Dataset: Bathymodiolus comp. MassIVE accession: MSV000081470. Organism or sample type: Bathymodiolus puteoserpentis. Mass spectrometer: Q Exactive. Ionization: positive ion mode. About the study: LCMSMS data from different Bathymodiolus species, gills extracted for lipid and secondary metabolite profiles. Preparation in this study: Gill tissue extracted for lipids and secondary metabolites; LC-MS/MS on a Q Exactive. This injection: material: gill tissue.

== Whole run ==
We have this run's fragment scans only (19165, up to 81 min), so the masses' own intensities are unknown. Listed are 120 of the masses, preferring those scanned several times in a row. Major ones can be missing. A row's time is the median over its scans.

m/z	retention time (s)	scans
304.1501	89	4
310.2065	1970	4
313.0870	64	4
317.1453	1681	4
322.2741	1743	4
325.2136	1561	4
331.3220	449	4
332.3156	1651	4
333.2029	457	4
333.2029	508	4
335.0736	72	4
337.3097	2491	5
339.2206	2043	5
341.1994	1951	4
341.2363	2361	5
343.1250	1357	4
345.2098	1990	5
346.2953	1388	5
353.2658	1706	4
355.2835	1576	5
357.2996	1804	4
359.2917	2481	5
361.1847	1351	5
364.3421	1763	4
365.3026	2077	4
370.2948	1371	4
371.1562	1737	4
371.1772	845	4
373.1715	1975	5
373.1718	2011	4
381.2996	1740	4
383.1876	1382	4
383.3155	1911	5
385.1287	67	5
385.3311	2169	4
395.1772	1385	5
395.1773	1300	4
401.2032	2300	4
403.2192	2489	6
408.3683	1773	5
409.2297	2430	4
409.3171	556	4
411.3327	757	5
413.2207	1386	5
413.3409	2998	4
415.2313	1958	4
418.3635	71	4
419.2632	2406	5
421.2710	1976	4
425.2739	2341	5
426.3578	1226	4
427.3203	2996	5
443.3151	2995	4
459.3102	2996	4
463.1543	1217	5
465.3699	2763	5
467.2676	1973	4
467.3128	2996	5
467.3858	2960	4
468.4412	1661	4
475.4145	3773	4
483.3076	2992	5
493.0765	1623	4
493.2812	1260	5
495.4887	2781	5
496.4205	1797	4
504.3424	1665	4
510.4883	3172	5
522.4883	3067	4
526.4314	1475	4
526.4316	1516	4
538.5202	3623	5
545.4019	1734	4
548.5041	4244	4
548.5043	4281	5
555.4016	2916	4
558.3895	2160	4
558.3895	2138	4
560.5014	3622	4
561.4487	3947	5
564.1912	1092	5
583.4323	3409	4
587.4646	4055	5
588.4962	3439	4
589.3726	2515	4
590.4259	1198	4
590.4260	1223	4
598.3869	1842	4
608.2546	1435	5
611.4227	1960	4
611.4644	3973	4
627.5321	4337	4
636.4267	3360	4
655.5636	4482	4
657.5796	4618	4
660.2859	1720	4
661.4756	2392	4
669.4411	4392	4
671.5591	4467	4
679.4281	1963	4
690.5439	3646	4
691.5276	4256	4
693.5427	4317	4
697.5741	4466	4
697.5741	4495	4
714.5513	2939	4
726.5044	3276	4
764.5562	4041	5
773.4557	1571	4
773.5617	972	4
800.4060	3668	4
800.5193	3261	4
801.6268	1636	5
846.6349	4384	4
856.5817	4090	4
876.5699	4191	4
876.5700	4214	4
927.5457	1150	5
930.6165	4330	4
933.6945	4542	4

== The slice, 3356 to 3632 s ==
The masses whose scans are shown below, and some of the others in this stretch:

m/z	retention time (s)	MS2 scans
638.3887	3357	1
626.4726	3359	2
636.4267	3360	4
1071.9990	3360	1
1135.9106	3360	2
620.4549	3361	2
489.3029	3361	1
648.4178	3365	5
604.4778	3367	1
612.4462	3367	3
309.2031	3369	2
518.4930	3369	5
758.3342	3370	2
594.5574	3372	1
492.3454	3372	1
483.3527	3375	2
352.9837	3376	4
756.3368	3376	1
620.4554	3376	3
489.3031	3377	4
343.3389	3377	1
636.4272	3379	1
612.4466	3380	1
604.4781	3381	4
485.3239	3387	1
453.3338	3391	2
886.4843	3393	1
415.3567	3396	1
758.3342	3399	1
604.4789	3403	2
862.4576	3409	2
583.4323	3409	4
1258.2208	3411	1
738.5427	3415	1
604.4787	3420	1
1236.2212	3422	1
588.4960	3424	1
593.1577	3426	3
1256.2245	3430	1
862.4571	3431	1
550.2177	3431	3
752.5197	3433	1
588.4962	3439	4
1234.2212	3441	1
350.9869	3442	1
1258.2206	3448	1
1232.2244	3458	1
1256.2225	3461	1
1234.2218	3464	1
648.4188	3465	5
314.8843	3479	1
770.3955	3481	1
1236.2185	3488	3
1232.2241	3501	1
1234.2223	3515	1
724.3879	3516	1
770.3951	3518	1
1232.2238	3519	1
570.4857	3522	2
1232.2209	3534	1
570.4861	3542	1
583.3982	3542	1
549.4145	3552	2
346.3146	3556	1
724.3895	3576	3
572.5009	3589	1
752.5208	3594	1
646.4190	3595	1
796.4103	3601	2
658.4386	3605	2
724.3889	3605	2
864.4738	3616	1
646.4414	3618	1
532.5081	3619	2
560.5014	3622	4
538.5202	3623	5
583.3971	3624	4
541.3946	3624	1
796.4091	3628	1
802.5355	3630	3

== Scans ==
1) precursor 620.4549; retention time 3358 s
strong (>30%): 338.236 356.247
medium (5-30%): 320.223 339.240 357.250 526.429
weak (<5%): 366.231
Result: Tentative composition C33H65NO7P+. The selected precursor is its M+2 isotope peak.

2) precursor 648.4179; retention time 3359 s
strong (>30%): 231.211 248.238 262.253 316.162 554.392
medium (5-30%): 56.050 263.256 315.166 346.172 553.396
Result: No confident formula. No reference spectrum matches.

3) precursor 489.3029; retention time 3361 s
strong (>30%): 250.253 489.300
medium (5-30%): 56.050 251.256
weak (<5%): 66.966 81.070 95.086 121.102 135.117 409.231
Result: By mass alone: 135.117 C10H15+, 121.102 C9H13+, 95.086 C7H11+, 81.070 C6H9+. No confident formula. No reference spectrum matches.

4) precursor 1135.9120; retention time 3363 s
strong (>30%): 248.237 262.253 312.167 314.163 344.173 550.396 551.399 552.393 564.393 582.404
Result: No confident formula. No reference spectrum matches.

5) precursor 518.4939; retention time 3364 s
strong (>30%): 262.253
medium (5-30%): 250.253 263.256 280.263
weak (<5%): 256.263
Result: Ion formula C34H64NO2+; adduct and structure open.

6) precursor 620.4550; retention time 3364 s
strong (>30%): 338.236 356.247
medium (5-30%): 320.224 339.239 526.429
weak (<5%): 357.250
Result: Tentative composition C33H65NO7P+. The selected precursor is its M+2 isotope peak.

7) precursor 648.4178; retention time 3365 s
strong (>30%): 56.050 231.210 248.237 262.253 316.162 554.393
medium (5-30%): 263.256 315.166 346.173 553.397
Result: No confident formula. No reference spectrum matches.

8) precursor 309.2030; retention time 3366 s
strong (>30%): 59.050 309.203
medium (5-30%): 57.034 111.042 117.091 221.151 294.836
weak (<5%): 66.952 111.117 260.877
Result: [M+Na]+ of C16H30O4; a weak lead is 2,2,4-Trimethyl-1,3-pentadienol diisobutyrate, CC(C)C(=O)OCC(C)(C)C(OC(=O)C(C)C)C(C)C or something close to it.
Annotated peaks: 309.203: C16H30NaO4+ precursor | 221.151: C12H22NaO2+ (loss of C4H8O2) | 117.091: C6H13O2+ | 111.042: C4H8NaO2+ | 59.050: C3H7O+ | 57.034: C3H5O+
Possible structures for C16H30O4 [M+Na]+ (probability): 0.30 2,2,4-Trimethyl-1,3-pentadienol diisobutyrate, CC(C)C(=O)OCC(C)(C)C(OC(=O)C(C)C)C(C)C | 0.70 not listed

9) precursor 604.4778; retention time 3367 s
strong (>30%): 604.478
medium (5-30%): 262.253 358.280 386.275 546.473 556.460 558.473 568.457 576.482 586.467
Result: Losses from the precursor: CH2O2 to 558.473. No confident formula. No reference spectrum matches.

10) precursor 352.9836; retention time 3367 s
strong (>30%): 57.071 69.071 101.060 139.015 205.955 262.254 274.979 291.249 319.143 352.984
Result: By mass alone: 101.060 C5H9O2+. No confident formula. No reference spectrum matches.

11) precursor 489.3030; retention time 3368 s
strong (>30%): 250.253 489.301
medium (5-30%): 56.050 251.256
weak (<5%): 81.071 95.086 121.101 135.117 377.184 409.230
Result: By mass alone: 135.117 C10H15+, 121.101 C9H13+, 95.086 C7H11+, 81.071 C6H9+. No confident formula. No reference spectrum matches.

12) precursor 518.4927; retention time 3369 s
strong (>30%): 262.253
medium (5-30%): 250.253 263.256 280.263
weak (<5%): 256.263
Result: Ion formula C34H64NO2+; adduct and structure open.

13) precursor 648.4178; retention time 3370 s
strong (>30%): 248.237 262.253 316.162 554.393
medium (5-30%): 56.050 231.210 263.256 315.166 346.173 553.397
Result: No confident formula. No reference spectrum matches.

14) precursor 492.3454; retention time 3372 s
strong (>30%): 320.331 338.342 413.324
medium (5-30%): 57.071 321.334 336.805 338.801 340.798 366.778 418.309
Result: Probably LPE O-20:2, C25H50NO6P, as [M+H]+.
Annotated peaks: 418.309: C22H45NO4P+ (loss of C3H6O2) | 338.342: C22H44NO+ | 320.331: C22H42N+ | 57.071: C4H9+

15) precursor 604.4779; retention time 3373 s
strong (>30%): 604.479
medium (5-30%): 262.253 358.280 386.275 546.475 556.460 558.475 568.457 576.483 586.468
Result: Losses from the precursor: CH2O2 to 558.475. No confident formula. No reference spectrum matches.

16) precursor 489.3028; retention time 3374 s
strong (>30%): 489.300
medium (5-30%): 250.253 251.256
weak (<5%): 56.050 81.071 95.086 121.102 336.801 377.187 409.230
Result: By mass alone: 121.102 C9H13+, 95.086 C7H11+, 81.071 C6H9+. No confident formula. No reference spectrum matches.

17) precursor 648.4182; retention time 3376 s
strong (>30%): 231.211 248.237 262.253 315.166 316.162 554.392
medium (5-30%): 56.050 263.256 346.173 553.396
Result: No confident formula. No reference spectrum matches.

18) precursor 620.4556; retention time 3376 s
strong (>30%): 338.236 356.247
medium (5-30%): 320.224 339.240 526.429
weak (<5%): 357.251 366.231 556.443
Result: Tentative composition C33H65NO7P+. The selected precursor is its M+2 isotope peak.

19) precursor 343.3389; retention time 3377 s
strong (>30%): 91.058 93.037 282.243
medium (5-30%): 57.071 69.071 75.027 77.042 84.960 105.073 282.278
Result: By mass alone: 69.071 C5H9+. No confident formula. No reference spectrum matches.

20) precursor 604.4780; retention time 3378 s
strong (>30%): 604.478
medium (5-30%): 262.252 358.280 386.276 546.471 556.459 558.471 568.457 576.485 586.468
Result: Losses from the precursor: CO to 576.485, 2 H2O to 568.457. No confident formula. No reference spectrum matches.

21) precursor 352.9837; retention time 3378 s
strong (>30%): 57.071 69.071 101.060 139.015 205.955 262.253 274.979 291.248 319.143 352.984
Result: By mass alone: 101.060 C5H9O2+, 69.071 C5H9+. No confident formula. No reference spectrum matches.

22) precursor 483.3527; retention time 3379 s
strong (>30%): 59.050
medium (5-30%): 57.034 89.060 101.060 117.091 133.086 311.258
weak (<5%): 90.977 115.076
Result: Likely PPG (8), CC(O)COC(C)COC(C)COC(C)COC(C)COC(C)COC(C)COC(C)CO or a close isomer (C24H50O9, [M+H]+). Class: Organooxygen compounds.
Annotated peaks: 133.086: C6H13O3+ | 117.091: C6H13O2+ | 101.060: C5H9O2+ | 89.060: C4H9O2+ | 59.050: C3H7O+ | 57.034: C3H5O+
Possible structures for C24H50O9 [M+H]+ (probability): 0.21 PPG (8), CC(O)COC(C)COC(C)COC(C)COC(C)COC(C)COC(C)COC(C)CO | 0.13 CC(O)COC(C)COC(C)COC(C)COCC(C)OCC(C)OCC(C)OCC(C)O | 0.66 not listed

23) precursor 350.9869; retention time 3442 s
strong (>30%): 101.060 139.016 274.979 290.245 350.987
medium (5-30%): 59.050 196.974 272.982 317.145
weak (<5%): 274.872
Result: By mass alone: 101.060 C5H9O2+, 59.050 C3H7O+. No confident formula. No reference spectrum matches.

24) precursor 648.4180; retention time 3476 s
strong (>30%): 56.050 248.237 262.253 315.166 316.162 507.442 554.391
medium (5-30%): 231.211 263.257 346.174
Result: No confident formula. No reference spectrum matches.

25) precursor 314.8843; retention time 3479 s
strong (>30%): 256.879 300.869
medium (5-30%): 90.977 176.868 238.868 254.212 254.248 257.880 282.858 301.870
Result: Likely inorganic or metal-containing ion.

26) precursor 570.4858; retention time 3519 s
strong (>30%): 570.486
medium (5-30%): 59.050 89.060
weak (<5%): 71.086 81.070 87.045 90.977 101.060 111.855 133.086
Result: By mass alone: 133.086 C6H13O3+, 101.060 C5H9O2+, 89.060 C4H9O2+, 87.045 C4H7O2+, 81.070 C6H9+, 71.086 C5H11+, 59.050 C3H7O+. No confident formula. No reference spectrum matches.

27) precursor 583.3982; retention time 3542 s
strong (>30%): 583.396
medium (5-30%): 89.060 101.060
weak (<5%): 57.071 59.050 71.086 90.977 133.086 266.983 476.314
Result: By mass alone: 133.086 C6H13O3+, 101.060 C5H9O2+, 89.060 C4H9O2+, 71.086 C5H11+, 59.050 C3H7O+. Candidate ion formulas, none certain: C36H55O6+, score 0.33. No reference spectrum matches.

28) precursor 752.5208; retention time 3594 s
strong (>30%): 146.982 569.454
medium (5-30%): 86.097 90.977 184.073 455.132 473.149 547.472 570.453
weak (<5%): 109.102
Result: Ion formula C40H76NNaO8P+; adduct and structure open. Class: Glycerophospholipids.
Annotated peaks: 146.982: C2H5NaO4P+ | 86.097: C5H12N+

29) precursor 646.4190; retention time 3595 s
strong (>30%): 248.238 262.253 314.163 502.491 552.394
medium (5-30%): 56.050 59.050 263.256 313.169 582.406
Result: Losses from the precursor: CH2O2 + H2O to 582.406. By mass alone: 59.050 C3H7O+, 56.050 C3H6N+. No confident formula. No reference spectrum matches.

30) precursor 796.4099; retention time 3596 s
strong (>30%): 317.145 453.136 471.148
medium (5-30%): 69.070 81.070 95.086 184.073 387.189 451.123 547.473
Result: By mass alone: 95.086 C7H11+, 81.070 C6H9+, 69.070 C5H9+. No confident formula. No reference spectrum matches.

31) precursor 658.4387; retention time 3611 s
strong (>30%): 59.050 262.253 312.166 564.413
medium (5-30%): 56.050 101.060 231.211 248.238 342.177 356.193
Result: By mass alone: 101.060 C5H9O2+. No confident formula. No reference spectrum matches.

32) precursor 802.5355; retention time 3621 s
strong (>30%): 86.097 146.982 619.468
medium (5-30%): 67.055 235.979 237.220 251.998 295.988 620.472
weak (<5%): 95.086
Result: Tentative composition C44H78NNaO8P+. Class: Glycerophospholipids.
Annotated peaks: 619.468: C32H69NaO7P+ | 237.220: C14H30NaO+ | 146.982: C2H5NaO4P+ | 95.086: C7H11+ | 86.097: C5H12N+ | 67.055: C5H7+

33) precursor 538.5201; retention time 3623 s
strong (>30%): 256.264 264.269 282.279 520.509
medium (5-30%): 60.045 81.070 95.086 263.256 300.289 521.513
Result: The fragments point to ceramide: Cer 18:1;O2/16:0, C34H67NO3, [M+H]+.
Annotated peaks: 520.509: C34H66NO2+ (loss of H2O) | 282.279: C18H36NO+ | 264.269: C18H34N+ | 256.264: C16H34NO+ | 95.086: C7H11+ | 81.070: C6H9+ | 60.045: C2H6NO+

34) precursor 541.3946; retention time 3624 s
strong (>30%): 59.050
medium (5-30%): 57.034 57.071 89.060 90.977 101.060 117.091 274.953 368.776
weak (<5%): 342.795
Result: Likely PPG (9), CC(O)COC(C)COC(C)COC(C)COC(C)COC(C)COC(C)COC(C)COC(C)CO or a close isomer (C27H56O10, [M+H]+). Class: Organooxygen compounds.
Annotated peaks: 117.091: C6H13O2+ | 101.060: C5H9O2+ | 89.060: C4H9O2+ | 59.050: C3H7O+ | 57.071: C4H9+ | 57.034: C3H5O+
Possible structures for C27H56O10 [M+H]+ (probability): 0.36 PPG (9), CC(O)COC(C)COC(C)COC(C)COC(C)COC(C)COC(C)COC(C)COC(C)CO | 0.64 not listed

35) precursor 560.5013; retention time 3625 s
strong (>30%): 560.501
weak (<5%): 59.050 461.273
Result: Comes out with scan 33, and together they fit one molecule, C34H67NO3, as [M+H]+ there and [M+Na]+ here. That would make the ion C34H67NNaO3+.

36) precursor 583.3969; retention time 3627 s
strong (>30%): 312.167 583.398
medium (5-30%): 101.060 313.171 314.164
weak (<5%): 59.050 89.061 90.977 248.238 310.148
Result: By mass alone: 101.060 C5H9O2+, 59.050 C3H7O+. No confident formula. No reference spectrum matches.

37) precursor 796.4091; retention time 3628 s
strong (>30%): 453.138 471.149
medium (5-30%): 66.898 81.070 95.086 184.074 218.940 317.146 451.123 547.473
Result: By mass alone: 95.086 C7H11+, 81.070 C6H9+. No confident formula. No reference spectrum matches.

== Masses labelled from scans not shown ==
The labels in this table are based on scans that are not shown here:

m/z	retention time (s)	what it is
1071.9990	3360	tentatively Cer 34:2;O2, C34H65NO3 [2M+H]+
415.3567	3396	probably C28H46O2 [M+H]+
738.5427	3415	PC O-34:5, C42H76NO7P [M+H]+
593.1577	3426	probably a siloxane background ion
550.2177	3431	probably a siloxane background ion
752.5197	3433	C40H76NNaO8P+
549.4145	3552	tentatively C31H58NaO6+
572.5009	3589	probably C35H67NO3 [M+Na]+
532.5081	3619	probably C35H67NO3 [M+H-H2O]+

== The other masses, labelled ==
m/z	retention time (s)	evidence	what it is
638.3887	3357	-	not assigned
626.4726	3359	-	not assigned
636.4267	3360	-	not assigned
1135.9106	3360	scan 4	not assigned
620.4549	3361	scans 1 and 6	perhaps an isotope peak of C33H65NO7P+
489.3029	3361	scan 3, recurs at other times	not assigned (perhaps background, or a peak's tail)
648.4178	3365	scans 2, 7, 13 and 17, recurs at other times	not assigned (perhaps background, or a peak's tail)
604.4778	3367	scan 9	not assigned
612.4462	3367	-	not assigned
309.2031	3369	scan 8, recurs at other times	tentatively 2,2,4-Trimethyl-1,3-pentadienol diisobutyrate or an isomer, C16H30O4 [M+Na]+, usually a lab contaminant (perhaps background, or a peak's tail)
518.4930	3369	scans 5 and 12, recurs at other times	probably C34H64NO2+ (perhaps background, or a peak's tail)
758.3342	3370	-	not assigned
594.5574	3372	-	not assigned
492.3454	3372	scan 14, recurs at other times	likely LPE O-20:2, C25H50NO6P [M+H]+ (perhaps background, or a peak's tail)
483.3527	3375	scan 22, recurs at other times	likely PPG (8) or an isomer, C24H50O9 [M+H]+, usually a lab contaminant (perhaps background, or a peak's tail)
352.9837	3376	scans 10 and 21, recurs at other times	not assigned (perhaps background, or a peak's tail)
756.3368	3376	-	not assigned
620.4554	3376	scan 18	perhaps an isotope peak of C33H65NO7P+
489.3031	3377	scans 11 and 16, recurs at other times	not assigned (perhaps background, or a peak's tail)
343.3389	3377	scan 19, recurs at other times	not assigned (perhaps background, or a peak's tail)
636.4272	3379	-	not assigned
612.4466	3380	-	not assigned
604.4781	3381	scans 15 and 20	not assigned
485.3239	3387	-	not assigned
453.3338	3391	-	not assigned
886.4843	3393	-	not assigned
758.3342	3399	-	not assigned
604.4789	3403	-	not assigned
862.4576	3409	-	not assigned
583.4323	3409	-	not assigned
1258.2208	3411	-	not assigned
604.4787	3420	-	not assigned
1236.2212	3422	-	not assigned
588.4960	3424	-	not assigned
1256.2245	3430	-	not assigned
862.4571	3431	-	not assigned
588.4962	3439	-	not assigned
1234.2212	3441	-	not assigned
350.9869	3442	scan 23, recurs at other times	not assigned (perhaps background, or a peak's tail)
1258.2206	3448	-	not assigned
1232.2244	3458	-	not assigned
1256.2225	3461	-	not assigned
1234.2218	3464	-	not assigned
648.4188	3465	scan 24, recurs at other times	not assigned (perhaps background, or a peak's tail)
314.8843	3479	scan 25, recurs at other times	probably an inorganic or metal-containing ion (perhaps background, or a peak's tail)
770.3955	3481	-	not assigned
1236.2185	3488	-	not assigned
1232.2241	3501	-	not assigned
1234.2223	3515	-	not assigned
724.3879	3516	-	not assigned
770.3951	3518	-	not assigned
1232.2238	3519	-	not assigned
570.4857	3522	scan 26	not assigned
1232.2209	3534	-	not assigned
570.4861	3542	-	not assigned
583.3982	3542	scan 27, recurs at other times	not assigned (perhaps background, or a peak's tail)
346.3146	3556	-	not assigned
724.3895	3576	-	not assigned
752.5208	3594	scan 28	C40H76NNaO8P+
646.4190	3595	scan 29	not assigned
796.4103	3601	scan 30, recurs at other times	not assigned (perhaps background, or a peak's tail)
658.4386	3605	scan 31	not assigned
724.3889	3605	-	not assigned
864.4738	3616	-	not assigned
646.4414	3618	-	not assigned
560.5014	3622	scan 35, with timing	probably [M+Na]+ of the molecule that gives 538.5202 (Cer 18:1;O2/16:0)
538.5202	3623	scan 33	Cer 18:1;O2/16:0, C34H67NO3 [M+H]+
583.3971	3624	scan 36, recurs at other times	not assigned (perhaps background, or a peak's tail)
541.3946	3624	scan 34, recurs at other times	likely PPG (9) or an isomer, C27H56O10 [M+H]+, usually a lab contaminant (perhaps background, or a peak's tail)
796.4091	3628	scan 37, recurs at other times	not assigned (perhaps background, or a peak's tail)
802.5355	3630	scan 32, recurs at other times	tentatively C44H78NNaO8P+ (perhaps background, or a peak's tail)

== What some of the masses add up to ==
- At 3623 s, 2 masses probably come from one molecule, Cer 18:1;O2/16:0 (C34H67NO3): 538.5202 [M+H]+ and 560.5014 [M+Na]+.